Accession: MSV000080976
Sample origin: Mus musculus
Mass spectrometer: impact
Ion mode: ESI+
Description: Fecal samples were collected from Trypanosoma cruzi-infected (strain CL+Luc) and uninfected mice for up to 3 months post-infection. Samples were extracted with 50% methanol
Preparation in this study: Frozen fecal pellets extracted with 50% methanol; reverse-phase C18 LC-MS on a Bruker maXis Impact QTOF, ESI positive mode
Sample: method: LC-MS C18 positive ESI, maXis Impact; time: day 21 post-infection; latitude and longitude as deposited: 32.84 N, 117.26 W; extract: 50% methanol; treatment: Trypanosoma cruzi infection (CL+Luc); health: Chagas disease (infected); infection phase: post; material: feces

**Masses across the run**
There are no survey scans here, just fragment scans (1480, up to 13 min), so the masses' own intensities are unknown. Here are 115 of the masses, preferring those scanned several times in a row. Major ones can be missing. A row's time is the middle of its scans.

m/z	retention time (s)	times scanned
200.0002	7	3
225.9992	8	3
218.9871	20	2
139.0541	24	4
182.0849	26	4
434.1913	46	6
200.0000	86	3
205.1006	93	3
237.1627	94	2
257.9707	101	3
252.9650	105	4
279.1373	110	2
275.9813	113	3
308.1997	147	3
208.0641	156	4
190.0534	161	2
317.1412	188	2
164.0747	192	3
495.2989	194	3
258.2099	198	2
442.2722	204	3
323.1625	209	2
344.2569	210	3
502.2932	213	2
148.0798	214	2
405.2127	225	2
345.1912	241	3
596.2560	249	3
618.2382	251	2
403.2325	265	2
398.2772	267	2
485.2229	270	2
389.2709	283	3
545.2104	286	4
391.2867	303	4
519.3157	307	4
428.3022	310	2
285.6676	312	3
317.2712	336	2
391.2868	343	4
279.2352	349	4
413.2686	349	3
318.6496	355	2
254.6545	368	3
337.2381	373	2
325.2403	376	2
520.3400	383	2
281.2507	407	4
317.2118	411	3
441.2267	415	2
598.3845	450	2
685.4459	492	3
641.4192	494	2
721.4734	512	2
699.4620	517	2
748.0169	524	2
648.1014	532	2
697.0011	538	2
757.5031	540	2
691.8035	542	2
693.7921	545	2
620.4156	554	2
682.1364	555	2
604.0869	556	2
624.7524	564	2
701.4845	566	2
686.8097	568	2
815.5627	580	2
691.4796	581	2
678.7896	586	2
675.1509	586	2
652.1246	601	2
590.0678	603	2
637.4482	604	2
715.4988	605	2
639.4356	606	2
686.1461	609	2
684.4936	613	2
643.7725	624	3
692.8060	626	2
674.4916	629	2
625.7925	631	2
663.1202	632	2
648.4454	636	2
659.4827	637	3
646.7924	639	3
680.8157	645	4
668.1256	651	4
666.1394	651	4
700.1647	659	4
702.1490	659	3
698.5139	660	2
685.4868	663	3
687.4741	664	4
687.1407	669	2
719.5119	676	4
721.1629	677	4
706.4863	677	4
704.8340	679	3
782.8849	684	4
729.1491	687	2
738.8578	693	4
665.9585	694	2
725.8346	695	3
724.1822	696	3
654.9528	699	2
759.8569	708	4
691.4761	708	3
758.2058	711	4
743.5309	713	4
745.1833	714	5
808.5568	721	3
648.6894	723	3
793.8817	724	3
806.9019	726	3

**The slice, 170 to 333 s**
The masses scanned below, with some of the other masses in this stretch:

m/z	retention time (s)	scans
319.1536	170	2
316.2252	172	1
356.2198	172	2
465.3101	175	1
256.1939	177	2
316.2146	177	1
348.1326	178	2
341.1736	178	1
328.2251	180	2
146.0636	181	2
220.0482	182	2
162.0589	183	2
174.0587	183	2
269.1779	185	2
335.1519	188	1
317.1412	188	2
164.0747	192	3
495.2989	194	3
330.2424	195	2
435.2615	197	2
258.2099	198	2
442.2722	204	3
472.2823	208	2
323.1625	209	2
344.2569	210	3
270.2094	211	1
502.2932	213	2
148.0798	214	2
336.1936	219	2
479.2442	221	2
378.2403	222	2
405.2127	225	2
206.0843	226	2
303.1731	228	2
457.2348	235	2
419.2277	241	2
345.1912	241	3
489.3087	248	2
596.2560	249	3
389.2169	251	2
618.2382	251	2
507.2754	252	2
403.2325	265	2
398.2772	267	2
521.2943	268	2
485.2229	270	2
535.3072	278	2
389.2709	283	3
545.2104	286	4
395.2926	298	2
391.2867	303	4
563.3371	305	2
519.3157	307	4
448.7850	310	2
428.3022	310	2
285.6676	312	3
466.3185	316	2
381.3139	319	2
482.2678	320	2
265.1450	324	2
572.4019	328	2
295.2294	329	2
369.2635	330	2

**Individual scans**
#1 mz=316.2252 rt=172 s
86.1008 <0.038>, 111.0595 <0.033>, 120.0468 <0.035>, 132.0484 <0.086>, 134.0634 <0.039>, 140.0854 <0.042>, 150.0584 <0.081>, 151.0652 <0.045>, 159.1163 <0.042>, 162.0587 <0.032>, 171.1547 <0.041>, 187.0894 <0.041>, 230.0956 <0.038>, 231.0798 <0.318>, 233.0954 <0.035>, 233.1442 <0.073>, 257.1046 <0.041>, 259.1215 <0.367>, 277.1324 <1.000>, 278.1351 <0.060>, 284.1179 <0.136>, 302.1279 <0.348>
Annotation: Tentative composition C15H30N3O4+. A better scan would help confirm this. Some main peaks are unassigned, so the spectrum may be mixed.

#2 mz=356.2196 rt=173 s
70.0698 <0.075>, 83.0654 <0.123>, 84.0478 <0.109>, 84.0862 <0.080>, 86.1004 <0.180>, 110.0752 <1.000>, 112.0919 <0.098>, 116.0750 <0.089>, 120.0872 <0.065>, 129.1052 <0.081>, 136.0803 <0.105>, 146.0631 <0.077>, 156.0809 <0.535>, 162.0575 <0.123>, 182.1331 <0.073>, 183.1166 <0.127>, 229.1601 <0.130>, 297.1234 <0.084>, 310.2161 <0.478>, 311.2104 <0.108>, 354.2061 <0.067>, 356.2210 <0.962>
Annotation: Composition C17H30N3O5+; not identified further. A better scan would help confirm this.

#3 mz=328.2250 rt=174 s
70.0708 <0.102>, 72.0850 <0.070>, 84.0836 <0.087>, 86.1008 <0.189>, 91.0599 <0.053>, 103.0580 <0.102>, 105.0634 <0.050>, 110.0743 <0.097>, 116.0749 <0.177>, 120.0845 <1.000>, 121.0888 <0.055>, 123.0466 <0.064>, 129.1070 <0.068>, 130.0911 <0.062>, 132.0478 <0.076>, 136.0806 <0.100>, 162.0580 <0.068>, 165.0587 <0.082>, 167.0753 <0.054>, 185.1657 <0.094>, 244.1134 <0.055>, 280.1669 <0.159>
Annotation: Tentative composition C16H30N3O4+. Some main peaks are unassigned, so the spectrum may be mixed.

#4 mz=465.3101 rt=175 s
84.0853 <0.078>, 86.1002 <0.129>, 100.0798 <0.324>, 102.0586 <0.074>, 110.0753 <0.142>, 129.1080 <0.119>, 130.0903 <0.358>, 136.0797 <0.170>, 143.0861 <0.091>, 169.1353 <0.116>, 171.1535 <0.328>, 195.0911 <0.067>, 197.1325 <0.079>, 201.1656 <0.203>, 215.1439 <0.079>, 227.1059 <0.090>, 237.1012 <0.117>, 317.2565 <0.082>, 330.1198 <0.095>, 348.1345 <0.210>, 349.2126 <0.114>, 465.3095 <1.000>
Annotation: Not annotated.

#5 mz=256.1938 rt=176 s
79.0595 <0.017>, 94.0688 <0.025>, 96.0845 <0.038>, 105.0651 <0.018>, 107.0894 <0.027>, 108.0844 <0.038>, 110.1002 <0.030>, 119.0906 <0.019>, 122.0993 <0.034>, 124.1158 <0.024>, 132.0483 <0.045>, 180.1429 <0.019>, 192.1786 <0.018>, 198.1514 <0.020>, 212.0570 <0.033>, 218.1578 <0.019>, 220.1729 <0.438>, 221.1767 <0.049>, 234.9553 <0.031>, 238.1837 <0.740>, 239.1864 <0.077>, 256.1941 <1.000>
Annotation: Neutral losses: H2O to 238.1837, 2 H2O to 220.1729.

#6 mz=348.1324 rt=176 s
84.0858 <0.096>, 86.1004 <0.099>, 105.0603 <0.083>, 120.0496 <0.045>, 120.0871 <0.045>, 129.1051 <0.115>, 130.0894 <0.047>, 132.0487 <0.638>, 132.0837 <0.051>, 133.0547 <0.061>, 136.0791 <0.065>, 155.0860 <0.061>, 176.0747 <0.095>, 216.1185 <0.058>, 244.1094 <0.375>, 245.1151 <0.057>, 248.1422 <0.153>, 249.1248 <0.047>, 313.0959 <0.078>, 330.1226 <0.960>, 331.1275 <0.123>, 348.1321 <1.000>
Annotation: Neutral losses: H2O to 330.1226.

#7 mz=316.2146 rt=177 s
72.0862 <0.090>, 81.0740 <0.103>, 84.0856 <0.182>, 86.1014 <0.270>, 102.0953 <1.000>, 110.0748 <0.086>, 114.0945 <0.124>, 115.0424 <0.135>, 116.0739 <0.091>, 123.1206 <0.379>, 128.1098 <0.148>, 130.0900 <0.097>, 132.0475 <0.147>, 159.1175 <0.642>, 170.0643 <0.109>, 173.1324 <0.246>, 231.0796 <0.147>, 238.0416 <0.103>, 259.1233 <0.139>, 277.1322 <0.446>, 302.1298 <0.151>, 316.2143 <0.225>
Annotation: Tentative composition C16H30NO5+. A better scan would help confirm this. Some main peaks are unassigned, so the spectrum may be mixed.

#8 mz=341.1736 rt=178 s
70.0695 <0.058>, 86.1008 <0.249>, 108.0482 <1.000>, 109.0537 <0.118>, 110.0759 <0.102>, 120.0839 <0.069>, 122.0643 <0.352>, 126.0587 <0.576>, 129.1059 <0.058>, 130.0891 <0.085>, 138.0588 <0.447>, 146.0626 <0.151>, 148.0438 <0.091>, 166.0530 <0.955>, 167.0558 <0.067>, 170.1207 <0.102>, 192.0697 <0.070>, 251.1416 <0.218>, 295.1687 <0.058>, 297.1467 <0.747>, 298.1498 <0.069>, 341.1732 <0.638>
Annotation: Likely metal adduct ion.

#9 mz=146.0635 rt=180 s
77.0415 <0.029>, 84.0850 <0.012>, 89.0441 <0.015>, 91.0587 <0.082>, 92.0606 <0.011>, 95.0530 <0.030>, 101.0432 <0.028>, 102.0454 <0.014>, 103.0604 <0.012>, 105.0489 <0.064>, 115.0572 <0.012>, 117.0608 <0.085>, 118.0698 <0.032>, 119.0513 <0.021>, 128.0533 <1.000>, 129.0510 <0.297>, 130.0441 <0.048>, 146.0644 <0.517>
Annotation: C6H12NOS+; most likely C6H11NOS as [M+H]+. No structure assigned. A better scan would help confirm this.
Peak formulas, by exact mass:
- 91.0587 C4H11S+ (C2HNO lost)
- 128.0533 C6H10NS+ (H2O lost)
- 146.0644 C6H12NOS+ (precursor)

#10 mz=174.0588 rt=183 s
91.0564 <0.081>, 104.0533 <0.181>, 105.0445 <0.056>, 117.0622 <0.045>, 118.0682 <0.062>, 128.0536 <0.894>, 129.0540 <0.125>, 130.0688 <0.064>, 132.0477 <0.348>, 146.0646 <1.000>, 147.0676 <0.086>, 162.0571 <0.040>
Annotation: Tentative composition C7H12NO2S+.
Peak formulas, by exact mass:
- 104.0533 C4H10NS+ (C3H2O2 lost)
- 118.0682 C5H12NS+ (C2O2 lost)
- 128.0536 C6H10NS+ (CH2O2 lost)
- 130.0688 C6H12NS+ (CO2 lost)
- 132.0477 C5H10NOS+ (C2H2O lost)
- 146.0646 C6H12NOS+ (CO lost)
Chance of each structure for C7H13NO3S [M+H-H2O]+:
- N-acetyl-dl-methionine, CSCCC(NC(C)=O)C(=O)O (0.21)
- none of these (0.79)

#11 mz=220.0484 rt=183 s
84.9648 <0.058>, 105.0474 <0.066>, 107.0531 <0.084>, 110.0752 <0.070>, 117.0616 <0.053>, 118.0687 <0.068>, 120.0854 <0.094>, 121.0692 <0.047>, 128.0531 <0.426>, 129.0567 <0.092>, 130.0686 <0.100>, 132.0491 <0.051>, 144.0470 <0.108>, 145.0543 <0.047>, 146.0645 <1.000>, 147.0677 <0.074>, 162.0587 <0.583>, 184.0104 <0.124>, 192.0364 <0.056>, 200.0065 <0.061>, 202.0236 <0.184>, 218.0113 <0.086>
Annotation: Ranked ion formulas (unconfirmed): C8H14NO2S2+ 0.29.

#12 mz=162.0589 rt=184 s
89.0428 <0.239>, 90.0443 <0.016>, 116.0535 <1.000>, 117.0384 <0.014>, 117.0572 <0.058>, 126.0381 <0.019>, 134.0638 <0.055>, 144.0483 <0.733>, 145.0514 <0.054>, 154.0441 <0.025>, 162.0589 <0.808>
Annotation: Composition C6H12NO2S+; not identified further. A better scan would help confirm this.
Peak formulas, by exact mass:
- 89.0428 C4H9S+ (C2H3NO2 lost)
- 116.0535 C5H10NS+ (CH2O2 lost)
- 134.0638 C5H12NOS+ (CO lost)
- 144.0483 C6H10NOS+ (H2O lost)
- 162.0589 C6H12NO2S+ (precursor)

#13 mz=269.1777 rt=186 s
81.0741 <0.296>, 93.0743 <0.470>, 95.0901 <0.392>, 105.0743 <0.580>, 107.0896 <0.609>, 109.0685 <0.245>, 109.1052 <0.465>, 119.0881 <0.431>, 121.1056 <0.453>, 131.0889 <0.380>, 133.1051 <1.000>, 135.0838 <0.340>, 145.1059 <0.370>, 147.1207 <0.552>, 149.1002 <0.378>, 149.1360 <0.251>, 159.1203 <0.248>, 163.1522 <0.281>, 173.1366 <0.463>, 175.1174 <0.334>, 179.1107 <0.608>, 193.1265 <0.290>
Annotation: Tentative composition C15H25O4+. A better scan would help confirm this. Some main peaks are unassigned, so the spectrum may be mixed.

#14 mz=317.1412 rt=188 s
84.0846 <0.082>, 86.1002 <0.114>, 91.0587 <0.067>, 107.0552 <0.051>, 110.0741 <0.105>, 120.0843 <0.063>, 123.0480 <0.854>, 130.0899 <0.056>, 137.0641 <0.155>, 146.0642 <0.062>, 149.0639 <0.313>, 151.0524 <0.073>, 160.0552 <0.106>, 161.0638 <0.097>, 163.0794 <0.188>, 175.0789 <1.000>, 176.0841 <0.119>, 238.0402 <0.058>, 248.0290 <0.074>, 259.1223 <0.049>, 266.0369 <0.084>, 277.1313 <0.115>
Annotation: Tentative composition C18H21O5+. A better scan would help confirm this. Some main peaks are unassigned, so the spectrum may be mixed.

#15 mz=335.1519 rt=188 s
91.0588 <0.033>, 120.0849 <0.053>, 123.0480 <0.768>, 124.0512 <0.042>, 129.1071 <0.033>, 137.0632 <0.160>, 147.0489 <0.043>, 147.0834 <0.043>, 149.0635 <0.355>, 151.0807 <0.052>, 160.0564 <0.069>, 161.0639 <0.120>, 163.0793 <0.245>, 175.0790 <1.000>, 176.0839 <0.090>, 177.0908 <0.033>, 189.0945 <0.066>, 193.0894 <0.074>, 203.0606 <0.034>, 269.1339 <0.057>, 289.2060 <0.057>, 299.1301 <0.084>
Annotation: Tentative composition C18H23O6+. A better scan would help confirm this. Some main peaks are unassigned, so the spectrum may be mixed.

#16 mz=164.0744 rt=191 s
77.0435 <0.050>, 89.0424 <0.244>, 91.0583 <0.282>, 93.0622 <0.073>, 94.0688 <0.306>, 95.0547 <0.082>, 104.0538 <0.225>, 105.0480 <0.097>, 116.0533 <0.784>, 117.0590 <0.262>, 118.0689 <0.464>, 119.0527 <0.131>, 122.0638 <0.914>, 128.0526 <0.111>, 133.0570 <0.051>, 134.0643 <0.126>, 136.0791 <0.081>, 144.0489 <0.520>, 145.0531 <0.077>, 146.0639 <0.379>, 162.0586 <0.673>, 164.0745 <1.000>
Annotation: Tentative composition C6H14NO2S+. A better scan would help confirm this.
Peak formulas, by exact mass:
- 89.0424 C4H9S+ (C2H5NO2 lost)
- 91.0583 C4H11S+ (C2H3NO2 lost)
- 104.0538 C4H10NS+ (C2H4O2 lost)
- 116.0533 C5H10NS+ (CH4O2 lost)
- 118.0689 C5H12NS+ (CH2O2 lost)
- 119.0527 C5H11OS+ (CH3NO lost)
- 122.0638 C4H12NOS+ (C2H2O lost)
- 134.0643 C5H12NOS+ (CH2O lost)
- 136.0791 C5H14NOS+ (CO lost)
- 146.0639 C6H12NOS+ (H2O lost)
- 164.0745 C6H14NO2S+ (precursor)

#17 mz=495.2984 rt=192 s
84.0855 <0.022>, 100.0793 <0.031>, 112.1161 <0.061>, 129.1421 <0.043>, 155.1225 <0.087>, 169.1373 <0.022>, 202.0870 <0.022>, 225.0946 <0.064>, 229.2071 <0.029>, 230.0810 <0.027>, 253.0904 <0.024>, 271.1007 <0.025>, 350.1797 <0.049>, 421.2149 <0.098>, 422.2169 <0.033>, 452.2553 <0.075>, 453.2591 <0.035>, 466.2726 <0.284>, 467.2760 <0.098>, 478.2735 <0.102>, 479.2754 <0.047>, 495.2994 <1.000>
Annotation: C28H39N4O4+; most likely C28H38N4O4 as [M+H]+. No structure assigned. Class: Macrolactams.
Peak formulas, by exact mass:
- 202.0870 C12H12NO2+
- 350.1797 C25H22N2+•
- 421.2149 C25H29N2O4+ (C3H10N2 lost)
- 452.2553 C26H34N3O4+ (C2H5N lost)
- 466.2726 C27H36N3O4+ (CH3N lost)
- 478.2735 C28H36N3O4+ (NH3 lost)
- 495.2994 C28H39N4O4+ (precursor)
Chance of each structure for C28H38N4O4 [M+H]+:
- O=C1CC2NCCCNCCCCN(CCCN1)C(=O)CCc1ccc(O)c(c1)Oc1ccc2cc1 (in silico) (0.17)
- none of these (0.83)

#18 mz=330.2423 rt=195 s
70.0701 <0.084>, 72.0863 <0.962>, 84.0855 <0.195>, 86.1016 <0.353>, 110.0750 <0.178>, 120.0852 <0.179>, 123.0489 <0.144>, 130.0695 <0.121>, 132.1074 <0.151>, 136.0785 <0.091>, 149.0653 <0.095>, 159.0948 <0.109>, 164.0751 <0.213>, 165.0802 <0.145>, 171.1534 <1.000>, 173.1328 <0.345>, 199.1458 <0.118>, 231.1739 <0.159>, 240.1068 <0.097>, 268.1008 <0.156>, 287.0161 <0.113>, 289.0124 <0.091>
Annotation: Tentative composition C16H32N3O4+. Some main peaks are unassigned, so the spectrum may be mixed.

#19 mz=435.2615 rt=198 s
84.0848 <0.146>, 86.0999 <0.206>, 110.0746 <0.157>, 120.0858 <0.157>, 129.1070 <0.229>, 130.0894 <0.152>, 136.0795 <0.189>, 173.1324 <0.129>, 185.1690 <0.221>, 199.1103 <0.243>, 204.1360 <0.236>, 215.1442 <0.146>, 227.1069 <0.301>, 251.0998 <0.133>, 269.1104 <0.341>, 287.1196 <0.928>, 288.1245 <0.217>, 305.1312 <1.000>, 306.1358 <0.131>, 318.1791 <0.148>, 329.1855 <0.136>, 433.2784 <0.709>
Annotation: Not annotated.

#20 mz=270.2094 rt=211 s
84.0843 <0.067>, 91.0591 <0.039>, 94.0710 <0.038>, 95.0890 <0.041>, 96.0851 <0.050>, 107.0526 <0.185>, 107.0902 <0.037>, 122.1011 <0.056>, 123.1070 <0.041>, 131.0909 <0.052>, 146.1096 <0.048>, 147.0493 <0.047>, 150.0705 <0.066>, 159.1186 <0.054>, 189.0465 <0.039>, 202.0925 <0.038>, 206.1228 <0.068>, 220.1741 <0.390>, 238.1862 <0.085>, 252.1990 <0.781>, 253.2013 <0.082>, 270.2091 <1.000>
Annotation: Neutral losses: H2O to 252.1990.

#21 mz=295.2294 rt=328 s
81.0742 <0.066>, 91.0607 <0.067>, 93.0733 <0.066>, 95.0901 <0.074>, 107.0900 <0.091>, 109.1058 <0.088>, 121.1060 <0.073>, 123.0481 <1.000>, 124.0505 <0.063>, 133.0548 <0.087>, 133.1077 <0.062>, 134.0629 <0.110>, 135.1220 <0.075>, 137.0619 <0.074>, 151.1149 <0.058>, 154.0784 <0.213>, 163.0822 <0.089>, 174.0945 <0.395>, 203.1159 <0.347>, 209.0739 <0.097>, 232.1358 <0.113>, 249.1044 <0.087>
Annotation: Tentative composition C18H31O3+. Possibly formed in the source. Some main peaks are unassigned, so the spectrum may be mixed.

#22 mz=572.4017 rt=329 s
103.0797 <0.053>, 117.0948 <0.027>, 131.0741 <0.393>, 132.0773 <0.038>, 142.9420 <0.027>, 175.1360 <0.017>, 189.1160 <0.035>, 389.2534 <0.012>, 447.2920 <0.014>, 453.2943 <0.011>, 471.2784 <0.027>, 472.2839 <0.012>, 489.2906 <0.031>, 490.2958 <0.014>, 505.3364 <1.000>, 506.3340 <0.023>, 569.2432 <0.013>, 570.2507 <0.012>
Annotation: Tentative composition C27H58NO11+. A better scan would help confirm this.

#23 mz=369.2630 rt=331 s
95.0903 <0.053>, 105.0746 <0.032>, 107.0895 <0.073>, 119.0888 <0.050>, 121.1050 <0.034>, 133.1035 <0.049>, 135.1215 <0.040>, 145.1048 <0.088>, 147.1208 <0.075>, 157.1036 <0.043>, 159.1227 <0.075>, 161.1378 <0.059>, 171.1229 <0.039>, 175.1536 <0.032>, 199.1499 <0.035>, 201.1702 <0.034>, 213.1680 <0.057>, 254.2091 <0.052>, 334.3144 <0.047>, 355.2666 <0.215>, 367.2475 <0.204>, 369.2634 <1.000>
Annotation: Tentative composition C19H38NaO5+. This ion alone may not settle the call.

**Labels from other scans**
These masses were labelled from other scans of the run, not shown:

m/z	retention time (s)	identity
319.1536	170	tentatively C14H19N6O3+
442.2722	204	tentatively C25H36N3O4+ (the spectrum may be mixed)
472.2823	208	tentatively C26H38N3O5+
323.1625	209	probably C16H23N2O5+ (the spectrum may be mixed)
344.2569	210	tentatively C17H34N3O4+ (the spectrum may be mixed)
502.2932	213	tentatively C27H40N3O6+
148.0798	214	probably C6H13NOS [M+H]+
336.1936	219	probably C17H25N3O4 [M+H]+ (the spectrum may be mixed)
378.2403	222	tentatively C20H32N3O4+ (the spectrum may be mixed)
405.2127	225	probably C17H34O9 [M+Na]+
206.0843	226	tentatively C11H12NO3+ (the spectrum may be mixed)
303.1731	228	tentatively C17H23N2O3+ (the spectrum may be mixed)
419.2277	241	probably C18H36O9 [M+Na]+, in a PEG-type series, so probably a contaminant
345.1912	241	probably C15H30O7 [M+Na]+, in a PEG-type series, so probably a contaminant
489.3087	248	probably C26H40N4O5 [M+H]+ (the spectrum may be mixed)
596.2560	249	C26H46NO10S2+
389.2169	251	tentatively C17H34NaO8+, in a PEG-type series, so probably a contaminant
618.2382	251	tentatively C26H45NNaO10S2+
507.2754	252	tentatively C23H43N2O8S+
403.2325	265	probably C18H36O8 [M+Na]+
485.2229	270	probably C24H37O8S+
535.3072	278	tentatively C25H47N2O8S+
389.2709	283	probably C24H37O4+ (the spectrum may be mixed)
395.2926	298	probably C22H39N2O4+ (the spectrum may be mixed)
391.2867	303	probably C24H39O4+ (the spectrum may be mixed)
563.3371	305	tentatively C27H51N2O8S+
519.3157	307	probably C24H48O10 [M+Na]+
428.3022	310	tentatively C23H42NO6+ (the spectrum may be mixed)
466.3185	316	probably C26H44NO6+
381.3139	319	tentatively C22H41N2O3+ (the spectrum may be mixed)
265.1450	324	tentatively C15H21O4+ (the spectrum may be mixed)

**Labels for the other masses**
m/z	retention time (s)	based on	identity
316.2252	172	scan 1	tentatively C15H30N3O4+ (the spectrum may be mixed)
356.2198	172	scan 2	probably C17H30N3O5+
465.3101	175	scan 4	unassigned
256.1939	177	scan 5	unassigned
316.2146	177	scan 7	tentatively C16H30NO5+ (the spectrum may be mixed)
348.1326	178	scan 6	unassigned
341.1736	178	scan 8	probably a metal adduct ion
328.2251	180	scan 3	tentatively C16H30N3O4+ (the spectrum may be mixed)
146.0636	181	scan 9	probably C6H11NOS [M+H]+
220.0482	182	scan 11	unassigned
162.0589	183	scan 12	probably C6H12NO2S+
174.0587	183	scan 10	tentatively C7H12NO2S+
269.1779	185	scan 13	tentatively C15H25O4+ (the spectrum may be mixed)
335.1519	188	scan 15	tentatively C18H23O6+ (the spectrum may be mixed)
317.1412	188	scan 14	tentatively C18H21O5+ (the spectrum may be mixed)
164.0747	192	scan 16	tentatively C6H14NO2S+
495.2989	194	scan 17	probably C28H38N4O4 [M+H]+
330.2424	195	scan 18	tentatively C16H32N3O4+ (the spectrum may be mixed)
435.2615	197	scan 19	unassigned
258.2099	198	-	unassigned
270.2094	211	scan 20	unassigned
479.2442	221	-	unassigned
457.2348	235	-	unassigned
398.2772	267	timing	probably [M+NH4]+ of the molecule that gives 403.2325 (C18H36O8)
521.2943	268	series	likely a PEG-type polymer or detergent, one of a series with steps of C2H4O
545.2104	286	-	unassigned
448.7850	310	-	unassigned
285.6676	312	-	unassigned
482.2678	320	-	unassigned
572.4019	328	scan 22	tentatively C27H58NO11+
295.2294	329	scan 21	tentatively C18H31O3+ (the spectrum may be mixed)
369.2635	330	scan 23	tentatively C19H38NaO5+

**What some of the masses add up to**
- At 265 s, 2 masses probably come from one molecule, C18H36O8: 403.2325 [M+Na]+ and 398.2772 [M+NH4]+.